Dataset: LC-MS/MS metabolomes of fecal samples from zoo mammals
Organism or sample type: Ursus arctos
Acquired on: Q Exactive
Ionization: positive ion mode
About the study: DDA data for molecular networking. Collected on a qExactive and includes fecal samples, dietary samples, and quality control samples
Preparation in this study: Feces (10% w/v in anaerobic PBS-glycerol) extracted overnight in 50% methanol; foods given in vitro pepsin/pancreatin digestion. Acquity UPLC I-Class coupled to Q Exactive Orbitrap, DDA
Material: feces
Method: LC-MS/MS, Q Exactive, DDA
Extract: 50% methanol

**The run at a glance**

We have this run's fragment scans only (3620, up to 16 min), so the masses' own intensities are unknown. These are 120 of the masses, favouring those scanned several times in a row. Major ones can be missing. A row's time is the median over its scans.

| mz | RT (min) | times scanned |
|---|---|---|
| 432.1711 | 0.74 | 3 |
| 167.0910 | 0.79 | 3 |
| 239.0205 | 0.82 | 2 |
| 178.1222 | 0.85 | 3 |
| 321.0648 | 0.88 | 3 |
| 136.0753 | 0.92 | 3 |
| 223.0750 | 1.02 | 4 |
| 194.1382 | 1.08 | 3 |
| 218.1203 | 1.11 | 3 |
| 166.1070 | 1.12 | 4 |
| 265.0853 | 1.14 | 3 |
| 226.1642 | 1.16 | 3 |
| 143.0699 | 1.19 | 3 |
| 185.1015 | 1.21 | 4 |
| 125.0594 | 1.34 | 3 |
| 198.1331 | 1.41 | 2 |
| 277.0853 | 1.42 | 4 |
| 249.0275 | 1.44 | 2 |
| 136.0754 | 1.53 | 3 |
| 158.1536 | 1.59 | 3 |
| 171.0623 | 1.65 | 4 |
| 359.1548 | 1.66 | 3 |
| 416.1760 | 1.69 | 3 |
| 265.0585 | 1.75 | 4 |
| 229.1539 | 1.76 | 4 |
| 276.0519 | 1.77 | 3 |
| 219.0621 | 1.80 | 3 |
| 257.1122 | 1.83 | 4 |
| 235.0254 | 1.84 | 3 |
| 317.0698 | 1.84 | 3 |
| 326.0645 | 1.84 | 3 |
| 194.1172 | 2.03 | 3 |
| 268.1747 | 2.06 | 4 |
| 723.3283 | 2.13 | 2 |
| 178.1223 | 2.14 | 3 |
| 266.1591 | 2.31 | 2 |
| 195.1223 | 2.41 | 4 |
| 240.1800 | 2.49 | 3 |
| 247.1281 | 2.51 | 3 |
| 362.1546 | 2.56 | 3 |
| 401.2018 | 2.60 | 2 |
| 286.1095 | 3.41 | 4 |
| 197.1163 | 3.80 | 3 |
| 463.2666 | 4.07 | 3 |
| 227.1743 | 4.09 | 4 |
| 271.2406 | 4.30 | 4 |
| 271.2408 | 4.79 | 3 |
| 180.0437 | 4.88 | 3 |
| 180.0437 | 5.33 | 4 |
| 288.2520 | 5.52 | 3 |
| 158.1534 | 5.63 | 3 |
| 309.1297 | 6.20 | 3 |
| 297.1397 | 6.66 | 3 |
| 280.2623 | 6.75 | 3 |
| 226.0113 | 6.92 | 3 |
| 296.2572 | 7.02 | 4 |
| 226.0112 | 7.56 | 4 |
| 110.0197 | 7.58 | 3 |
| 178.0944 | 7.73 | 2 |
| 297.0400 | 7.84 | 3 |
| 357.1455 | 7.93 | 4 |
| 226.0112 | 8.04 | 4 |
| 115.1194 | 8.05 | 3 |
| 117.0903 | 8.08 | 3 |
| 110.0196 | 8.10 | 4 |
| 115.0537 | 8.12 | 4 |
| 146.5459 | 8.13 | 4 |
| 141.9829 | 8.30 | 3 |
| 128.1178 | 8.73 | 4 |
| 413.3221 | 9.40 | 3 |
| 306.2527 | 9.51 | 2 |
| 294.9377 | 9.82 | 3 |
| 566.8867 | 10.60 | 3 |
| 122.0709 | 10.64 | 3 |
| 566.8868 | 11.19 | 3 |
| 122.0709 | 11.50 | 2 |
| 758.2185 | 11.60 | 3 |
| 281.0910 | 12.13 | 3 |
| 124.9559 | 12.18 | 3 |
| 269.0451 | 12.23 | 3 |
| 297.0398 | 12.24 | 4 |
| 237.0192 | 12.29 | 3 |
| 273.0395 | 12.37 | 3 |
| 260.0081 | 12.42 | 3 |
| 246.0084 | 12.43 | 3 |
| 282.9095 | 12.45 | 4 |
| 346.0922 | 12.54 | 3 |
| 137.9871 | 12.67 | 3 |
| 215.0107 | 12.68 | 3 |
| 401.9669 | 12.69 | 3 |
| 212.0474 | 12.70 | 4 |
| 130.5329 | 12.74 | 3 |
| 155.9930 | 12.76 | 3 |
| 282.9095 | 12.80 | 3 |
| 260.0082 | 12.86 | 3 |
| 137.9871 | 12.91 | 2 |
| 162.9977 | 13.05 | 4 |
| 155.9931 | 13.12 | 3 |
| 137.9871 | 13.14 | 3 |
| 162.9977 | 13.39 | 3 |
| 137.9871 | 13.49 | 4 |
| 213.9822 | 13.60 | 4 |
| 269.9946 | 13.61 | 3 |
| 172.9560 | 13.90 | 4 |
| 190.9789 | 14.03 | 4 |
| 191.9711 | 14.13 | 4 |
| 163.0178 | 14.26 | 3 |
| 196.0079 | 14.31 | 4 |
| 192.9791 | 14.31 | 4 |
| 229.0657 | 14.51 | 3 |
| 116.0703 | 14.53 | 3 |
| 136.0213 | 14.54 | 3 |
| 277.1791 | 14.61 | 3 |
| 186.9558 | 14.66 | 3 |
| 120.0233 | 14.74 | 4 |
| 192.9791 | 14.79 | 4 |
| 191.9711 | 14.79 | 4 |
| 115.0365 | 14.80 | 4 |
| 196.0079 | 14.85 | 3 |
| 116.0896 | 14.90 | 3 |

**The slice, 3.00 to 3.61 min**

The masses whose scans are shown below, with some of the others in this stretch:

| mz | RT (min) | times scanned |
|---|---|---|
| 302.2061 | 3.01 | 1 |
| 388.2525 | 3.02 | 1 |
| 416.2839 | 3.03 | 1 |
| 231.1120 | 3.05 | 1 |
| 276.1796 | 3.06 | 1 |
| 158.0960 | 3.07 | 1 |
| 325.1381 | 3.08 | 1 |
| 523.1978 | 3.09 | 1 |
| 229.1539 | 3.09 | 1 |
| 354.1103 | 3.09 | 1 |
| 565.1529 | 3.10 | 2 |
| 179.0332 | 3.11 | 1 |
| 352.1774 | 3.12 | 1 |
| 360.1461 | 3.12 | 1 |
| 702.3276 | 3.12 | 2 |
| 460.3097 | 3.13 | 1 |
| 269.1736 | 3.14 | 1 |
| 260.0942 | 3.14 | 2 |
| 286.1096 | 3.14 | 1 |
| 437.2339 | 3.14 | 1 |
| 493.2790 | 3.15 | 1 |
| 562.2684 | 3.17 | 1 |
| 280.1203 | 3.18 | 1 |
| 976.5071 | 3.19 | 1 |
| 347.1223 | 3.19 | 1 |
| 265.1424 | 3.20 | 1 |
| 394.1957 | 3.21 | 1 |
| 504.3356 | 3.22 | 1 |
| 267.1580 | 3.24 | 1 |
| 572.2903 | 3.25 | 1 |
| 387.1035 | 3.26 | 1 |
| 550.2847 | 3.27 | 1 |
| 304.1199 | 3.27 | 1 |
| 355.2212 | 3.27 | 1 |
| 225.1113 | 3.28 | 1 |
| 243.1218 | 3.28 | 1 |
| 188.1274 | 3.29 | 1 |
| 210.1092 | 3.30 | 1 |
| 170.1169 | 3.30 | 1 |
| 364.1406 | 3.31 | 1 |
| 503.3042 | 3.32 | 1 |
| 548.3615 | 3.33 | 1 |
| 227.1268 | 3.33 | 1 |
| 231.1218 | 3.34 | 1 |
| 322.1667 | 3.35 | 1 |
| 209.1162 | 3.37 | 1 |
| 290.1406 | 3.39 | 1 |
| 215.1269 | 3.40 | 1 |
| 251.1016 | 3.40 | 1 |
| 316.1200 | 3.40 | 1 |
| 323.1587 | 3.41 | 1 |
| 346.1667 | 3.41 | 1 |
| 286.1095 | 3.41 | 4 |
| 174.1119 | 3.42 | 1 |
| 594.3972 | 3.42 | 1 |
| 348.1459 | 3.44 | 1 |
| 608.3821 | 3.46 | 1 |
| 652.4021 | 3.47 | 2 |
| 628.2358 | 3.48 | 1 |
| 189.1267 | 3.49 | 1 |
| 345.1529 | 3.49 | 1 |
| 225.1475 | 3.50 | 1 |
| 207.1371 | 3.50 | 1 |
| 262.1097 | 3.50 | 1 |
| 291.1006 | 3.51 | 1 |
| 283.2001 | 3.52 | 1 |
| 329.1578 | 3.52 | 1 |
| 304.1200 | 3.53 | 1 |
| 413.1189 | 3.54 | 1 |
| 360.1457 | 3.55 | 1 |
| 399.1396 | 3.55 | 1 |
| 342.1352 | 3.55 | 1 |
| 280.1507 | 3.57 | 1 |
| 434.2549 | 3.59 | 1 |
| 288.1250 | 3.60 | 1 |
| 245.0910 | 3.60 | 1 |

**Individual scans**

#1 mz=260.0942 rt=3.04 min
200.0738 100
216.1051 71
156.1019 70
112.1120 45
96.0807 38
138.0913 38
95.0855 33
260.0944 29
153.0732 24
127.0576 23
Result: The ion is C11H18NO4S+. (p = 0.99).
Fragment ions: m/z 95.0855 C7H11+; m/z 96.0807 C6H10N+; m/z 112.1120 C7H14N+; m/z 127.0576 C7H11S+; m/z 138.0913 C8H12NO+; m/z 153.0732 C9H13S+; m/z 156.1019 C8H14NO2+; m/z 200.0738 C9H14NO2S+; m/z 216.1051 C10H18NO2S+; m/z 260.0944 precursor

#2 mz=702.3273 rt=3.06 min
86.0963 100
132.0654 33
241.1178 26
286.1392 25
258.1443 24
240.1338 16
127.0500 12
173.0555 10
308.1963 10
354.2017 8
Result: C29H48N7O13+; most likely C29H47N7O13 as [M+H]+. No structure assigned. (p = 0.96). Class: Carboxylic acids and derivatives.
Fragment ions: m/z 86.0963 C5H12N+; m/z 127.0500 C5H7N2O2+; m/z 132.0654 C5H10NO3+; m/z 173.0555 C6H9N2O4+; m/z 240.1338 C11H18N3O3+; m/z 241.1178 C11H17N2O4+; m/z 258.1443 C11H20N3O4+; m/z 286.1392 C12H20N3O5+; m/z 308.1963 C16H26N3O3+; m/z 354.2017 C17H28N3O5+

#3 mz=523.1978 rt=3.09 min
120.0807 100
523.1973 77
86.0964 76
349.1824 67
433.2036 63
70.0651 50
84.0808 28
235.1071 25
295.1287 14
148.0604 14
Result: Fragments with one fitting formula: 148.0604 C5H10NO4+, 120.0807 C8H10N+, 86.0964 C5H12N+, 84.0808 C5H10N+, 70.0651 C4H8N+. No confident formula. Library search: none.

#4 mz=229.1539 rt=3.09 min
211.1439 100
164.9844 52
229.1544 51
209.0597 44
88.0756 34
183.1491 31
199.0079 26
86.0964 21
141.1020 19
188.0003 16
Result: C11H21N2O3+; most likely C11H20N2O3 as [M+H]+. No structure assigned. (p = 0.98).
Ranked candidates for C11H20N2O3 [M+H]+: CC(C)CC1NC(=O)C(C(C)CO)NC1=O (in silico): 8%; 5S-hydroxynorvaline-S-Ile, CCC(C)C1NC(=O)C(CCCO)NC1=O: 4%; other: 88%
Fragment ions: m/z 86.0964 C5H12N+; m/z 88.0756 C4H10NO+; m/z 141.1020 C7H13N2O+; m/z 183.1491 C10H19N2O+; m/z 211.1439 C11H19N2O2+; m/z 229.1544 precursor

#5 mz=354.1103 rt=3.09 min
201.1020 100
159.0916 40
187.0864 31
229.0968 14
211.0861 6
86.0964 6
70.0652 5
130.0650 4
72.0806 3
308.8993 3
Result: C15H20N3O5S+; most likely C15H19N3O5S as [M+H]+. No structure assigned. (p = 1.00). Class: Carboxylic acids and derivatives.
Ranked candidates for C15H19N3O5S [M+H]+: CC(=O)NC(Cc1c[nH]c2ccccc12)C(=O)NCCS(=O)(=O)O (in silico): 21%; other: 79%
Fragment ions: m/z 70.0652 C4H8N+; m/z 86.0964 C5H12N+; m/z 130.0650 C9H8N+; m/z 159.0916 C10H11N2+; m/z 187.0864 C11H11N2O+; m/z 201.1020 C12H13N2O+; m/z 211.0861 C13H11N2O+; m/z 229.0968 C13H13N2O2+

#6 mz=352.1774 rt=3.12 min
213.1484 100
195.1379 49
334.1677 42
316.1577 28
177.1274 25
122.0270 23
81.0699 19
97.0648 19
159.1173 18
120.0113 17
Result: C15H30NO6S+; most likely C15H29NO6S as [M+H]+. No structure assigned. (p = 0.93). Class: Carboxylic acids and derivatives.
Fragment ions: m/z 81.0699 C6H9+; m/z 97.0648 C6H9O+; m/z 120.0113 C3H6NO2S+; m/z 122.0270 C3H8NO2S+; m/z 159.1173 C12H15+; m/z 177.1274 C12H17O+; m/z 195.1379 C12H19O2+; m/z 213.1484 C12H21O3+; m/z 316.1577 C15H26NO4S+; m/z 334.1677 C15H28NO5S+

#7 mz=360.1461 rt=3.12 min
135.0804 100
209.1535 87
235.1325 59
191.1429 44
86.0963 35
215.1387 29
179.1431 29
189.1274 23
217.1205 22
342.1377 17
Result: C16H26NO6S+; most likely C16H25NO6S as [M+H]+. No structure assigned. (p = 0.79).
Fragment ions: m/z 86.0963 C5H12N+; m/z 135.0804 C9H11O+; m/z 179.1431 C12H19O+; m/z 189.1274 C13H17O+; m/z 191.1429 C13H19O+; m/z 209.1535 C13H21O2+; m/z 235.1325 C14H19O3+; m/z 342.1377 C16H24NO5S+

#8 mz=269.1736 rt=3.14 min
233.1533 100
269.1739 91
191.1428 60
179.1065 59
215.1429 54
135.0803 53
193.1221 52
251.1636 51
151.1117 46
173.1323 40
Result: C15H25O4+; most likely C15H24O4 as [M+H]+. No structure assigned. (p = 0.89).
Ranked candidates for C15H24O4 [M+H]+: Deoxydihydro-artemisinin, CC1CCC2C(C)C(O)OC3OC4(C)CCC1C32O4: 10%; CC1CCC2C(C)COC3OC4(C)CCC1C32OO4: 3%; other: 87%
Fragment ions: m/z 135.0803 C9H11O+; m/z 151.1117 C10H15O+; m/z 173.1323 C13H17+; m/z 179.1065 C11H15O2+; m/z 191.1428 C13H19O+; m/z 193.1221 C12H17O2+; m/z 215.1429 C15H19O+; m/z 233.1533 C15H21O2+; m/z 251.1636 C15H23O3+; m/z 269.1739 precursor

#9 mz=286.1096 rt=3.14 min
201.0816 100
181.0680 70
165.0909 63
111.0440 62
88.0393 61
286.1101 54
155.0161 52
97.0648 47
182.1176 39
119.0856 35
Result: The ion is C13H20NO4S+. (p = 0.92). Class: Carboxylic acids and derivatives.
Fragment ions: m/z 88.0393 C3H6NO2+; m/z 97.0648 C6H9O+; m/z 111.0440 C6H7O2+; m/z 119.0856 C9H11+; m/z 155.0161 C7H7O2S+; m/z 165.0909 C10H13O2+; m/z 181.0680 C10H13OS+; m/z 182.1176 C10H16NO2+; m/z 286.1101 precursor

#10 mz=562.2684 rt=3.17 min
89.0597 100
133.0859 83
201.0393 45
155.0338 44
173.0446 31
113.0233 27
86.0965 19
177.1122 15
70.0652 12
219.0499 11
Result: Best ion formula, uncertain: C23H40N5O11+. This scan alone may not settle the call. (p = 0.56).
Fragment ions: m/z 70.0652 C4H8N+; m/z 86.0965 C5H12N+; m/z 89.0597 C4H9O2+; m/z 113.0233 C5H5O3+; m/z 133.0859 C6H13O3+; m/z 155.0338 C7H7O4+; m/z 173.0446 C7H9O5+; m/z 177.1122 C8H17O4+; m/z 201.0393 C8H9O6+; m/z 219.0499 C8H11O7+

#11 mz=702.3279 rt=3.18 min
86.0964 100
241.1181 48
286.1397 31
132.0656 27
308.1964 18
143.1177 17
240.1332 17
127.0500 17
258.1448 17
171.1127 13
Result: C29H48N7O13+; most likely C29H47N7O13 as [M+H]+. No structure assigned. (p = 0.94). Class: Carboxylic acids and derivatives.
Fragment ions: m/z 86.0964 C5H12N+; m/z 127.0500 C5H7N2O2+; m/z 132.0656 C5H10NO3+; m/z 143.1177 C7H15N2O+; m/z 171.1127 C8H15N2O2+; m/z 240.1332 C11H18N3O3+; m/z 241.1181 C11H17N2O4+; m/z 258.1448 C11H20N3O4+; m/z 286.1397 C12H20N3O5+; m/z 308.1964 C16H26N3O3+

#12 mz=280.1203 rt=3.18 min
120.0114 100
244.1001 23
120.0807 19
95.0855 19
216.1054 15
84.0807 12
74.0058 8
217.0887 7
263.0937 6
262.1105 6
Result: C11H22NO5S+; most likely C11H21NO5S as [M+H]+. No structure assigned. (p = 0.98). Class: Carboxylic acids and derivatives.
Ranked candidates for C11H21NO5S [M+H]+: CCCCCC(O)C(SCC(N)C(=O)O)C(=O)O (in silico): 15%; other: 85%
Fragment ions: m/z 74.0058 C2H4NS+; m/z 84.0807 C5H10N+; m/z 95.0855 C7H11+; m/z 120.0114 C3H6NO2S+; m/z 120.0807 C8H10N+; m/z 216.1054 C10H18NO2S+; m/z 217.0887 C10H17O3S+; m/z 244.1001 C11H18NO3S+; m/z 262.1105 C11H20NO4S+; m/z 263.0937 C11H19O5S+

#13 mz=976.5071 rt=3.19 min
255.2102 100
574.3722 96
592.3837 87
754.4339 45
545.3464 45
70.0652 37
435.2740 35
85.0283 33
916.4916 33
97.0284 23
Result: C47H78NO20+; most likely C47H77NO20 as [M+H]+. No structure assigned. (p = 0.84). Class: Steroids and steroid derivatives.
Fragment ions: m/z 70.0652 C4H8N+; m/z 85.0283 C4H5O2+; m/z 97.0284 C5H5O2+; m/z 255.2102 C19H27+; m/z 435.2740 C25H39O6+; m/z 545.3464 C32H49O7+; m/z 574.3722 C33H52NO7+; m/z 592.3837 C33H54NO8+; m/z 916.4916 C45H74NO18+

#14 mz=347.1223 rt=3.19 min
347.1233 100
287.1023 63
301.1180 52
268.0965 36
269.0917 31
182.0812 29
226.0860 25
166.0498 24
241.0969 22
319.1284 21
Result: C17H19N2O6+; most likely C17H18N2O6 as [M+H]+. No structure assigned. (p = 0.80).
Fragment ions: m/z 166.0498 C8H8NO3+; m/z 182.0812 C9H12NO3+; m/z 226.0860 C14H12NO2+; m/z 241.0969 C14H13N2O2+; m/z 268.0965 C16H14NO3+; m/z 269.0917 C15H13N2O3+; m/z 287.1023 C15H15N2O4+; m/z 301.1180 C16H17N2O4+; m/z 319.1284 C16H19N2O5+; m/z 347.1233 precursor

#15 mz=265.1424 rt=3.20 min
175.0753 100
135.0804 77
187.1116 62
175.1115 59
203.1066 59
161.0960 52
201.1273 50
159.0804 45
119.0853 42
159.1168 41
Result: The ion is C15H21O4+. (p = 1.00).
Fragment ions: m/z 119.0853 C9H11+; m/z 135.0804 C9H11O+; m/z 159.0804 C11H11O+; m/z 159.1168 C12H15+; m/z 161.0960 C11H13O+; m/z 175.0753 C11H11O2+; m/z 175.1115 C12H15O+; m/z 187.1116 C13H15O+; m/z 201.1273 C14H17O+; m/z 203.1066 C13H15O2+

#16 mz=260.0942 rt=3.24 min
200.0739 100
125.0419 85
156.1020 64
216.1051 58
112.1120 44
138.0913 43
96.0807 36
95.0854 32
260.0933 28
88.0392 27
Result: The ion is C11H18NO4S+. (p = 0.99).
Fragment ions: m/z 88.0392 C3H6NO2+; m/z 95.0854 C7H11+; m/z 96.0807 C6H10N+; m/z 112.1120 C7H14N+; m/z 125.0419 C7H9S+; m/z 138.0913 C8H12NO+; m/z 156.1020 C8H14NO2+; m/z 200.0739 C9H14NO2S+; m/z 216.1051 C10H18NO2S+; m/z 260.0933 precursor

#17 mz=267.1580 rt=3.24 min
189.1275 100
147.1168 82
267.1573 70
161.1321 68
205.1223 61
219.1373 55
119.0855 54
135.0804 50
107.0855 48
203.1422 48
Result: C15H22O4, [M+H]+: Verrucarol or an isomer (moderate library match). CC1=CC2OC3CC(O)C(C)(C2(CO)CC1)C31CO1. Compound class: Lipids and lipid-like molecules > Prenol lipids.
Fragment ions: m/z 107.0855 C8H11+; m/z 119.0855 C9H11+; m/z 135.0804 C9H11O+; m/z 147.1168 C11H15+; m/z 161.1321 C12H17+; m/z 189.1275 C13H17O+; m/z 203.1422 C14H19O+; m/z 205.1223 C13H17O2+; m/z 219.1373 C14H19O2+; m/z 267.1573 precursor

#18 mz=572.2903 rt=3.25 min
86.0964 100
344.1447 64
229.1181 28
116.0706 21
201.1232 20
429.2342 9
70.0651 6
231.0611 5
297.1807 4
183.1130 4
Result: C25H42N5O10+; most likely C25H41N5O10 as [M+H]+. No structure assigned. (p = 0.99). Class: Polypeptides.
Fragment ions: m/z 70.0651 C4H8N+; m/z 86.0964 C5H12N+; m/z 116.0706 C5H10NO2+; m/z 183.1130 C9H15N2O2+; m/z 201.1232 C9H17N2O3+; m/z 229.1181 C10H17N2O4+; m/z 231.0611 C8H11N2O6+; m/z 297.1807 C15H25N2O4+; m/z 344.1447 C14H22N3O7+; m/z 429.2342 C19H33N4O7+

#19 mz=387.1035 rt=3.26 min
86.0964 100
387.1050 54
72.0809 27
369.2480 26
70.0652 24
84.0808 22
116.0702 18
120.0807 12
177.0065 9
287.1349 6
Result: Fragments with one fitting formula: 120.0807 C8H10N+, 116.0702 C5H10NO2+, 86.0964 C5H12N+, 84.0808 C5H10N+, 72.0809 C4H10N+, 70.0652 C4H8N+. No confident formula. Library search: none.

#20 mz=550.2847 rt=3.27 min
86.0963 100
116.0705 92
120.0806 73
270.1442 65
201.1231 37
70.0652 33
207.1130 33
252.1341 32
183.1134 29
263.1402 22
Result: C26H40N5O8+; most likely C26H39N5O8 as [M+H]+. No structure assigned. (p = 1.00). Class: Polypeptides.
Ranked candidates for C26H39N5O8 [M+H]+: CC(C)CC(N)C(=O)NC(CO)C(=O)NC(CO)C(=O)NC(Cc1ccccc1)C(=O)N1CCCC1C(=O)O (in silico): 24%; other: 76%
Fragment ions: m/z 70.0652 C4H8N+; m/z 86.0963 C5H12N+; m/z 116.0705 C5H10NO2+; m/z 120.0806 C8H10N+; m/z 183.1134 C9H15N2O2+; m/z 201.1231 C9H17N2O3+; m/z 207.1130 C11H15N2O2+; m/z 252.1341 C12H18N3O3+; m/z 270.1442 C12H20N3O4+

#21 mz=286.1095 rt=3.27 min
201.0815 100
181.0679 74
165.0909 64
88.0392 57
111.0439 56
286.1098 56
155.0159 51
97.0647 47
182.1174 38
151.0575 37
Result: The ion is C13H20NO4S+. (p = 0.92). Class: Carboxylic acids and derivatives.
Fragment ions: m/z 88.0392 C3H6NO2+; m/z 97.0647 C6H9O+; m/z 111.0439 C6H7O2+; m/z 151.0575 C9H11S+; m/z 155.0159 C7H7O2S+; m/z 165.0909 C10H13O2+; m/z 181.0679 C10H13OS+; m/z 182.1174 C10H16NO2+; m/z 286.1098 precursor

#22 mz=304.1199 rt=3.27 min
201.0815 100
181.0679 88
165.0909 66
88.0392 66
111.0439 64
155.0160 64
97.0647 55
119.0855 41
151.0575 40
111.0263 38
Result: The ion is C13H22NO5S+. (p = 0.99).
Fragment ions: m/z 88.0392 C3H6NO2+; m/z 97.0647 C6H9O+; m/z 111.0263 C6H7S+; m/z 111.0439 C6H7O2+; m/z 119.0855 C9H11+; m/z 151.0575 C9H11S+; m/z 155.0160 C7H7O2S+; m/z 165.0909 C10H13O2+; m/z 181.0679 C10H13OS+

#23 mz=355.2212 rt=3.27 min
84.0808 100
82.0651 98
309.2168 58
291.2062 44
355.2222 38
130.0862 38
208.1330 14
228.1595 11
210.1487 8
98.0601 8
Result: Best ion formula, uncertain: C18H31N2O5+. This ion alone may not settle the call. (p = 0.83).
Fragment ions: m/z 82.0651 C5H8N+; m/z 84.0808 C5H10N+; m/z 98.0601 C5H8NO+; m/z 130.0862 C6H12NO2+; m/z 208.1330 C12H18NO2+; m/z 210.1487 C12H20NO2+; m/z 228.1595 C12H22NO3+; m/z 291.2062 C17H27N2O2+; m/z 309.2168 C17H29N2O3+; m/z 355.2222 precursor

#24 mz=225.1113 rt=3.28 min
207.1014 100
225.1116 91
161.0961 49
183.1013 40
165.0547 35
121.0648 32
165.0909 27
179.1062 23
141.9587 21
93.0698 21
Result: The ion is C12H17O4+. (p = 1.00).
Fragment ions: m/z 93.0698 C7H9+; m/z 121.0648 C8H9O+; m/z 161.0961 C11H13O+; m/z 165.0547 C9H9O3+; m/z 165.0909 C10H13O2+; m/z 179.1062 C11H15O2+; m/z 183.1013 C10H15O3+; m/z 207.1014 C12H15O3+; m/z 225.1116 precursor

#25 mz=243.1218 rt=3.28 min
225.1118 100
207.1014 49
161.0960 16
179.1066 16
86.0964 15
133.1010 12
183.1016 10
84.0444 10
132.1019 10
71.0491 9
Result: Level 4: C12H18O5 | [M+H]+.
Fragment ions: m/z 71.0491 C4H7O+; m/z 133.1010 C10H13+; m/z 161.0960 C11H13O+; m/z 179.1066 C11H15O2+; m/z 183.1016 C10H15O3+; m/z 207.1014 C12H15O3+; m/z 225.1118 C12H17O4+

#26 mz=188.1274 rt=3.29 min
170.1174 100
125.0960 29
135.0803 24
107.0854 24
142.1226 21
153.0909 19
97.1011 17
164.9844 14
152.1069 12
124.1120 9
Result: [M+H]+ of C9H17NO3; best candidate, uncertain: 9-amino-9-oxononanoic acid, NC(=O)CCCCCCCC(=O)O. (p = 0.52). Class: Fatty Acyls.
Ranked candidates for C9H17NO3 [M+H]+: 9-amino-9-oxononanoic acid, NC(=O)CCCCCCCC(=O)O: 52%; 8-amino-7-oxononanoic acid, CC(N)C(=O)CCCCCC(=O)O: 7%; 8-amino-2-methyl-8-oxooctanoic acid, CC(CCCCCC(N)=O)C(=O)O: 5%; other: 36%
Fragment ions: m/z 97.1011 C7H13+; m/z 107.0854 C8H11+; m/z 124.1120 C8H14N+; m/z 125.0960 C8H13O+; m/z 135.0803 C9H11O+; m/z 142.1226 C8H16NO+; m/z 152.1069 C9H14NO+; m/z 153.0909 C9H13O2+; m/z 170.1174 C9H16NO2+

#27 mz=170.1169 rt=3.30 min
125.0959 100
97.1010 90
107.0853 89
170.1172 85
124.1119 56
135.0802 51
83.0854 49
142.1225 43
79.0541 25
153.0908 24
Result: Comes out with scan 26, and the two masses fit one molecule, C9H17NO3, as [M+H]+ there and [M+H-H2O]+ here. That would make the ion C9H16NO2+.
Fragment ions: m/z 79.0541 C6H7+; m/z 83.0854 C6H11+; m/z 97.1010 C7H13+; m/z 107.0853 C8H11+; m/z 124.1119 C8H14N+; m/z 125.0959 C8H13O+; m/z 135.0802 C9H11O+; m/z 142.1225 C8H16NO+; m/z 153.0908 C9H13O2+; m/z 170.1172 precursor

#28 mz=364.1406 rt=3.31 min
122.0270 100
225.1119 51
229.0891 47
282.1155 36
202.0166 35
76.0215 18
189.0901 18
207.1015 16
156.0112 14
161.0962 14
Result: C15H26NO7S+; most likely C15H25NO7S as [M+H]+. No structure assigned. (p = 0.97). Class: Carboxylic acids and derivatives.
Fragment ions: m/z 76.0215 C2H6NS+; m/z 122.0270 C3H8NO2S+; m/z 156.0112 C6H6NO2S+; m/z 161.0962 C11H13O+; m/z 189.0901 C12H13O2+; m/z 202.0166 C7H8NO4S+; m/z 207.1015 C12H15O3+; m/z 225.1119 C12H17O4+; m/z 229.0891 C11H17O3S+; m/z 282.1155 C14H20NO3S+

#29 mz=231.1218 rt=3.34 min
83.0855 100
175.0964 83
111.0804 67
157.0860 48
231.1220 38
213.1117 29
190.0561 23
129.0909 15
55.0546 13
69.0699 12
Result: Best formula C11H18O5 as [M+H]+; not identified further.
Fragment ions: m/z 55.0546 C4H7+; m/z 69.0699 C5H9+; m/z 83.0855 C6H11+; m/z 111.0804 C7H11O+; m/z 129.0909 C7H13O2+; m/z 157.0860 C8H13O3+; m/z 175.0964 C8H15O4+; m/z 213.1117 C11H17O4+; m/z 231.1220 precursor

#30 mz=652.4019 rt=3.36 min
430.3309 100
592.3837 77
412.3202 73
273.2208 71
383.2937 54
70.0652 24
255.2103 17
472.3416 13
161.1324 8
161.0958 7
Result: C35H58NO10+; most likely C35H57NO10 as [M+H]+. No structure assigned. (p = 0.95). Class: Steroids and steroid derivatives.
Ranked candidates for C35H57NO10 [M+H]+: CC(=O)OC1CC(CO)CNC12OC1CC3C4CCC5CC(OC6OC(CO)C(O)C(O)C6O)CCC5(C)C4CCC3(C)C1C2C (in silico): 11%; other: 89%
Fragment ions: m/z 70.0652 C4H8N+; m/z 161.0958 C11H13O+; m/z 161.1324 C12H17+; m/z 255.2103 C19H27+; m/z 273.2208 C19H29O+; m/z 383.2937 C26H39O2+; m/z 412.3202 C27H42NO2+; m/z 430.3309 C27H44NO3+; m/z 472.3416 C29H46NO4+; m/z 592.3837 C33H54NO8+

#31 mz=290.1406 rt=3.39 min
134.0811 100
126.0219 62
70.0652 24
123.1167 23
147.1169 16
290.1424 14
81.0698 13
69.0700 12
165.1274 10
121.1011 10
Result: C13H24NO4S+; most likely C13H23NO4S as [M+H]+. No structure assigned. (p = 0.82).
Ranked candidates for C13H23NO4S [M+H]+: CC(C)=CCCC(C)=CCC(=O)NCCS(=O)(=O)O (in silico): 13%; other: 87%
Fragment ions: m/z 69.0700 C5H9+; m/z 70.0652 C4H8N+; m/z 81.0698 C6H9+; m/z 121.1011 C9H13+; m/z 123.1167 C9H15+; m/z 126.0219 C2H8NO3S+; m/z 134.0811 C5H12NO3+; m/z 147.1169 C11H15+; m/z 165.1274 C11H17O+; m/z 290.1424 precursor

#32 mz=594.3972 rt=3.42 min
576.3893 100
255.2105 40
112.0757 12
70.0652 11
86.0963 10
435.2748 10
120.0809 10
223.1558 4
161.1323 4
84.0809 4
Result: C33H56NO8+; most likely C33H55NO8 as [M+H]+. No structure assigned. (p = 0.84). Class: Steroids and steroid derivatives.
Ranked candidates for C33H55NO8 [M+H]+: CC1CNC2(OC3CC4C5CCC6CC(OC7OC(CO)C(O)C(O)C7O)CCC6(C)C5CCC4(C)C3C2C)C(O)C1 (in silico): 12%; other: 88%
Fragment ions: m/z 70.0652 C4H8N+; m/z 86.0963 C5H12N+; m/z 112.0757 C6H10NO+; m/z 120.0809 C8H10N+; m/z 161.1323 C12H17+; m/z 255.2105 C19H27+; m/z 435.2748 C25H39O6+; m/z 576.3893 C33H54NO7+

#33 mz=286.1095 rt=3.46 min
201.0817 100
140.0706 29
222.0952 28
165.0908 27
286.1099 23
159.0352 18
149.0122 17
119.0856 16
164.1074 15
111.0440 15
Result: C13H20NO4S+; most likely C13H19NO4S as [M+H]+. No structure assigned. (p = 0.77).
Fragment ions: m/z 111.0440 C6H7O2+; m/z 119.0856 C9H11+; m/z 140.0706 C7H10NO2+; m/z 164.1074 C10H14NO+; m/z 165.0908 C10H13O2+; m/z 222.0952 C12H16NOS+; m/z 286.1099 precursor

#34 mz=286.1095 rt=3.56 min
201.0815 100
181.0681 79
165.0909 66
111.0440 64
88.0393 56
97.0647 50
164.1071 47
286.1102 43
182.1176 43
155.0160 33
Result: The ion is C13H20NO4S+. (p = 0.92). Class: Carboxylic acids and derivatives.
Fragment ions: m/z 88.0393 C3H6NO2+; m/z 97.0647 C6H9O+; m/z 111.0440 C6H7O2+; m/z 155.0160 C7H7O2S+; m/z 164.1071 C10H14NO+; m/z 165.0909 C10H13O2+; m/z 181.0681 C10H13OS+; m/z 182.1176 C10H16NO2+; m/z 286.1102 precursor

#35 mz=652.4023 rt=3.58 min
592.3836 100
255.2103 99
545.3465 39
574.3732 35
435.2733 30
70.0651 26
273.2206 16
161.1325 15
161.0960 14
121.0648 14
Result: C35H58NO10+; most likely C35H57NO10 as [M+H]+. No structure assigned. (p = 0.80).
Ranked candidates for C35H57NO10 [M+H]+: CC(=O)OC1CC(CO)CNC12OC1CC3C4CCC5CC(OC6OC(CO)C(O)C(O)C6O)CCC5(C)C4CCC3(C)C1C2C (in silico): 21%; other: 79%
Fragment ions: m/z 70.0651 C4H8N+; m/z 121.0648 C8H9O+; m/z 161.0960 C11H13O+; m/z 161.1325 C12H17+; m/z 255.2103 C19H27+; m/z 273.2206 C19H29O+; m/z 435.2733 C25H39O6+; m/z 545.3465 C32H49O7+; m/z 574.3732 C33H52NO7+; m/z 592.3836 C33H54NO8+

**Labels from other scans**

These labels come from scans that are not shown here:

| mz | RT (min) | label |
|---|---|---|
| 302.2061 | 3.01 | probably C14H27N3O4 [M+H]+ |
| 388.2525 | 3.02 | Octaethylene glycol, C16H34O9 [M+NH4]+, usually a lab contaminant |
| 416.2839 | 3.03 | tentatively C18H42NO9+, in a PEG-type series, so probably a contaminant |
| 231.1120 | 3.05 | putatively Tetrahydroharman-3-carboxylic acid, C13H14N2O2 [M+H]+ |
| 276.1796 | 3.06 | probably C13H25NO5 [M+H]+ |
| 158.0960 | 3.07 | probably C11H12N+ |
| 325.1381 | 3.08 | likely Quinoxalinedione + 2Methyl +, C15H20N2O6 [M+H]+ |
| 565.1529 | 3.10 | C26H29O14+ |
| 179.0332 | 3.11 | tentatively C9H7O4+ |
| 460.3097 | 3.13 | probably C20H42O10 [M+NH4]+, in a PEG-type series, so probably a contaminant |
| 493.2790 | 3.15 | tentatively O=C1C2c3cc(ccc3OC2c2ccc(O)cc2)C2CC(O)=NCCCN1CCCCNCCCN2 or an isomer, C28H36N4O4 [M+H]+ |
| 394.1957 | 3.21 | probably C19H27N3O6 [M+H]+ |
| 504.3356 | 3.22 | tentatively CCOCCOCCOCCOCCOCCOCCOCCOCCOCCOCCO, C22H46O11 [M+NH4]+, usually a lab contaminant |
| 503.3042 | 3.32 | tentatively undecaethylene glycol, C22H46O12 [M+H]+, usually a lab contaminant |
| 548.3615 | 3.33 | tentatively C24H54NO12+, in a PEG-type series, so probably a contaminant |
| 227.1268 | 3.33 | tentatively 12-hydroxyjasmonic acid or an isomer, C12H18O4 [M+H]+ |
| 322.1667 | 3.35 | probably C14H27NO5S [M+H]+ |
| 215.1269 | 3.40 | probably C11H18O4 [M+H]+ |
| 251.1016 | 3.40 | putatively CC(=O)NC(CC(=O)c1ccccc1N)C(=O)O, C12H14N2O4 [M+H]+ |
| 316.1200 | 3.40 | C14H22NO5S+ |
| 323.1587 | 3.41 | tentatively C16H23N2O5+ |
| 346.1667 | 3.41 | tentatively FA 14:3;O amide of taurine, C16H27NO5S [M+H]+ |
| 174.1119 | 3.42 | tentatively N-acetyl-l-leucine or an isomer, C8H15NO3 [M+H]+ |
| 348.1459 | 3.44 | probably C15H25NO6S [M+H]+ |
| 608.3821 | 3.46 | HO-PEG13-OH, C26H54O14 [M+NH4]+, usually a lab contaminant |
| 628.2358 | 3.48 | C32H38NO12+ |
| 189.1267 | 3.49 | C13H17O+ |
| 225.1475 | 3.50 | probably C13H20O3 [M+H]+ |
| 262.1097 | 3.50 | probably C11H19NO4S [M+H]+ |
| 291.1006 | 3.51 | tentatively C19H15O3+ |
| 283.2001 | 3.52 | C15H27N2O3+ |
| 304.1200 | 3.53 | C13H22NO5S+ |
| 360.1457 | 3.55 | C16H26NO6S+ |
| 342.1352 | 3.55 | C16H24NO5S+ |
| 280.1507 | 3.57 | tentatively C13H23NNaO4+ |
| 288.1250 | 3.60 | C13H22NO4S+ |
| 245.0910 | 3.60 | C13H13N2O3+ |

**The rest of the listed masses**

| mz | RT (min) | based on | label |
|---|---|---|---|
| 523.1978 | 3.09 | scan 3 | unknown |
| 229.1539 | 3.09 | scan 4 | probably C11H20N2O3 [M+H]+ |
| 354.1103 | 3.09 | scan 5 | probably C15H19N3O5S [M+H]+ |
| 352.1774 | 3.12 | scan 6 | probably C15H29NO6S [M+H]+ |
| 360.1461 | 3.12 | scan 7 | probably C16H25NO6S [M+H]+ |
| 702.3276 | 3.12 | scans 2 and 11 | probably C29H47N7O13 [M+H]+ |
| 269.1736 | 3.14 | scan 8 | probably C15H24O4 [M+H]+ |
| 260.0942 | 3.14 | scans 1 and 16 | C11H18NO4S+ |
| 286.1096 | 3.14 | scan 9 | C13H20NO4S+ |
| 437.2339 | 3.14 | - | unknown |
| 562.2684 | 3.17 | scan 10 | tentatively C23H40N5O11+ |
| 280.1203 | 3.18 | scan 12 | probably C11H21NO5S [M+H]+ |
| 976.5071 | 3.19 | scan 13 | probably C47H77NO20 [M+H]+ |
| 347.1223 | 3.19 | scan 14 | probably C17H18N2O6 [M+H]+ |
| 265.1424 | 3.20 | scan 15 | C15H21O4+ |
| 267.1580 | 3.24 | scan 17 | tentatively Verrucarol or an isomer, C15H22O4 [M+H]+ |
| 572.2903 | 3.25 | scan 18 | probably C25H41N5O10 [M+H]+ |
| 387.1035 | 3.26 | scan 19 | unknown |
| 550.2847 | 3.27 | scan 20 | probably C26H39N5O8 [M+H]+ |
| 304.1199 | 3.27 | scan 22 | C13H22NO5S+ |
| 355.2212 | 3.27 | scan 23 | tentatively C18H31N2O5+ |
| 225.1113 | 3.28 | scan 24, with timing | probably [M+H-H2O]+ of the molecule that gives 243.1218 (C12H18O5) |
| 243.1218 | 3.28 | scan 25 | probably C12H18O5 [M+H]+ |
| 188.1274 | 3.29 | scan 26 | tentatively 9-amino-9-oxononanoic acid, C9H17NO3 [M+H]+ |
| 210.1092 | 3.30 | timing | probably [M+Na]+ of the molecule that gives 188.1274 (tentatively 9-amino-9-oxononanoic acid) |
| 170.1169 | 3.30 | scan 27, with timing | probably [M+H-H2O]+ of the molecule that gives 188.1274 (tentatively 9-amino-9-oxononanoic acid) |
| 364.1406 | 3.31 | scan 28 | probably C15H25NO7S [M+H]+ |
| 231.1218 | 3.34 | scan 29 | probably C11H18O5 [M+H]+ |
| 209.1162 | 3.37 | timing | probably [M+H-H2O]+ of the molecule that gives 227.1268 (tentatively 12-hydroxyjasmonic acid or an isomer) |
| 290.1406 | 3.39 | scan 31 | probably C13H23NO4S [M+H]+ |
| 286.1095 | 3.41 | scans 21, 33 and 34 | probably C13H19NO4S [M+H]+ |
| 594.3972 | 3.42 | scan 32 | probably C33H55NO8 [M+H]+ |
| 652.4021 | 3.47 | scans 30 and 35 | probably C35H57NO10 [M+H]+ |
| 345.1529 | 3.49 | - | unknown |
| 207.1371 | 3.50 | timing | probably [M+H-H2O]+ of the molecule that gives 225.1475 (C13H20O3) |
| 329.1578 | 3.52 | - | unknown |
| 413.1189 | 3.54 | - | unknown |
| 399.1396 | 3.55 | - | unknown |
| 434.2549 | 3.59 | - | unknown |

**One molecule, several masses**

- At 3.28 min, 2 masses probably come from one molecule, C12H18O5: 243.1218 [M+H]+ and 225.1113 [M+H-H2O]+.
- At 3.29 min, 3 masses probably come from one molecule, tentatively 9-amino-9-oxononanoic acid (C9H17NO3): 188.1274 [M+H]+, 210.1092 [M+Na]+ and 170.1169 [M+H-H2O]+.
- At 3.33 min, 2 masses probably come from one molecule, tentatively 12-hydroxyjasmonic acid or an isomer (C12H18O4): 227.1268 [M+H]+ and 209.1162 [M+H-H2O]+.
- At 3.50 min, 2 masses probably come from one molecule, C13H20O3: 225.1475 [M+H]+ and 207.1371 [M+H-H2O]+.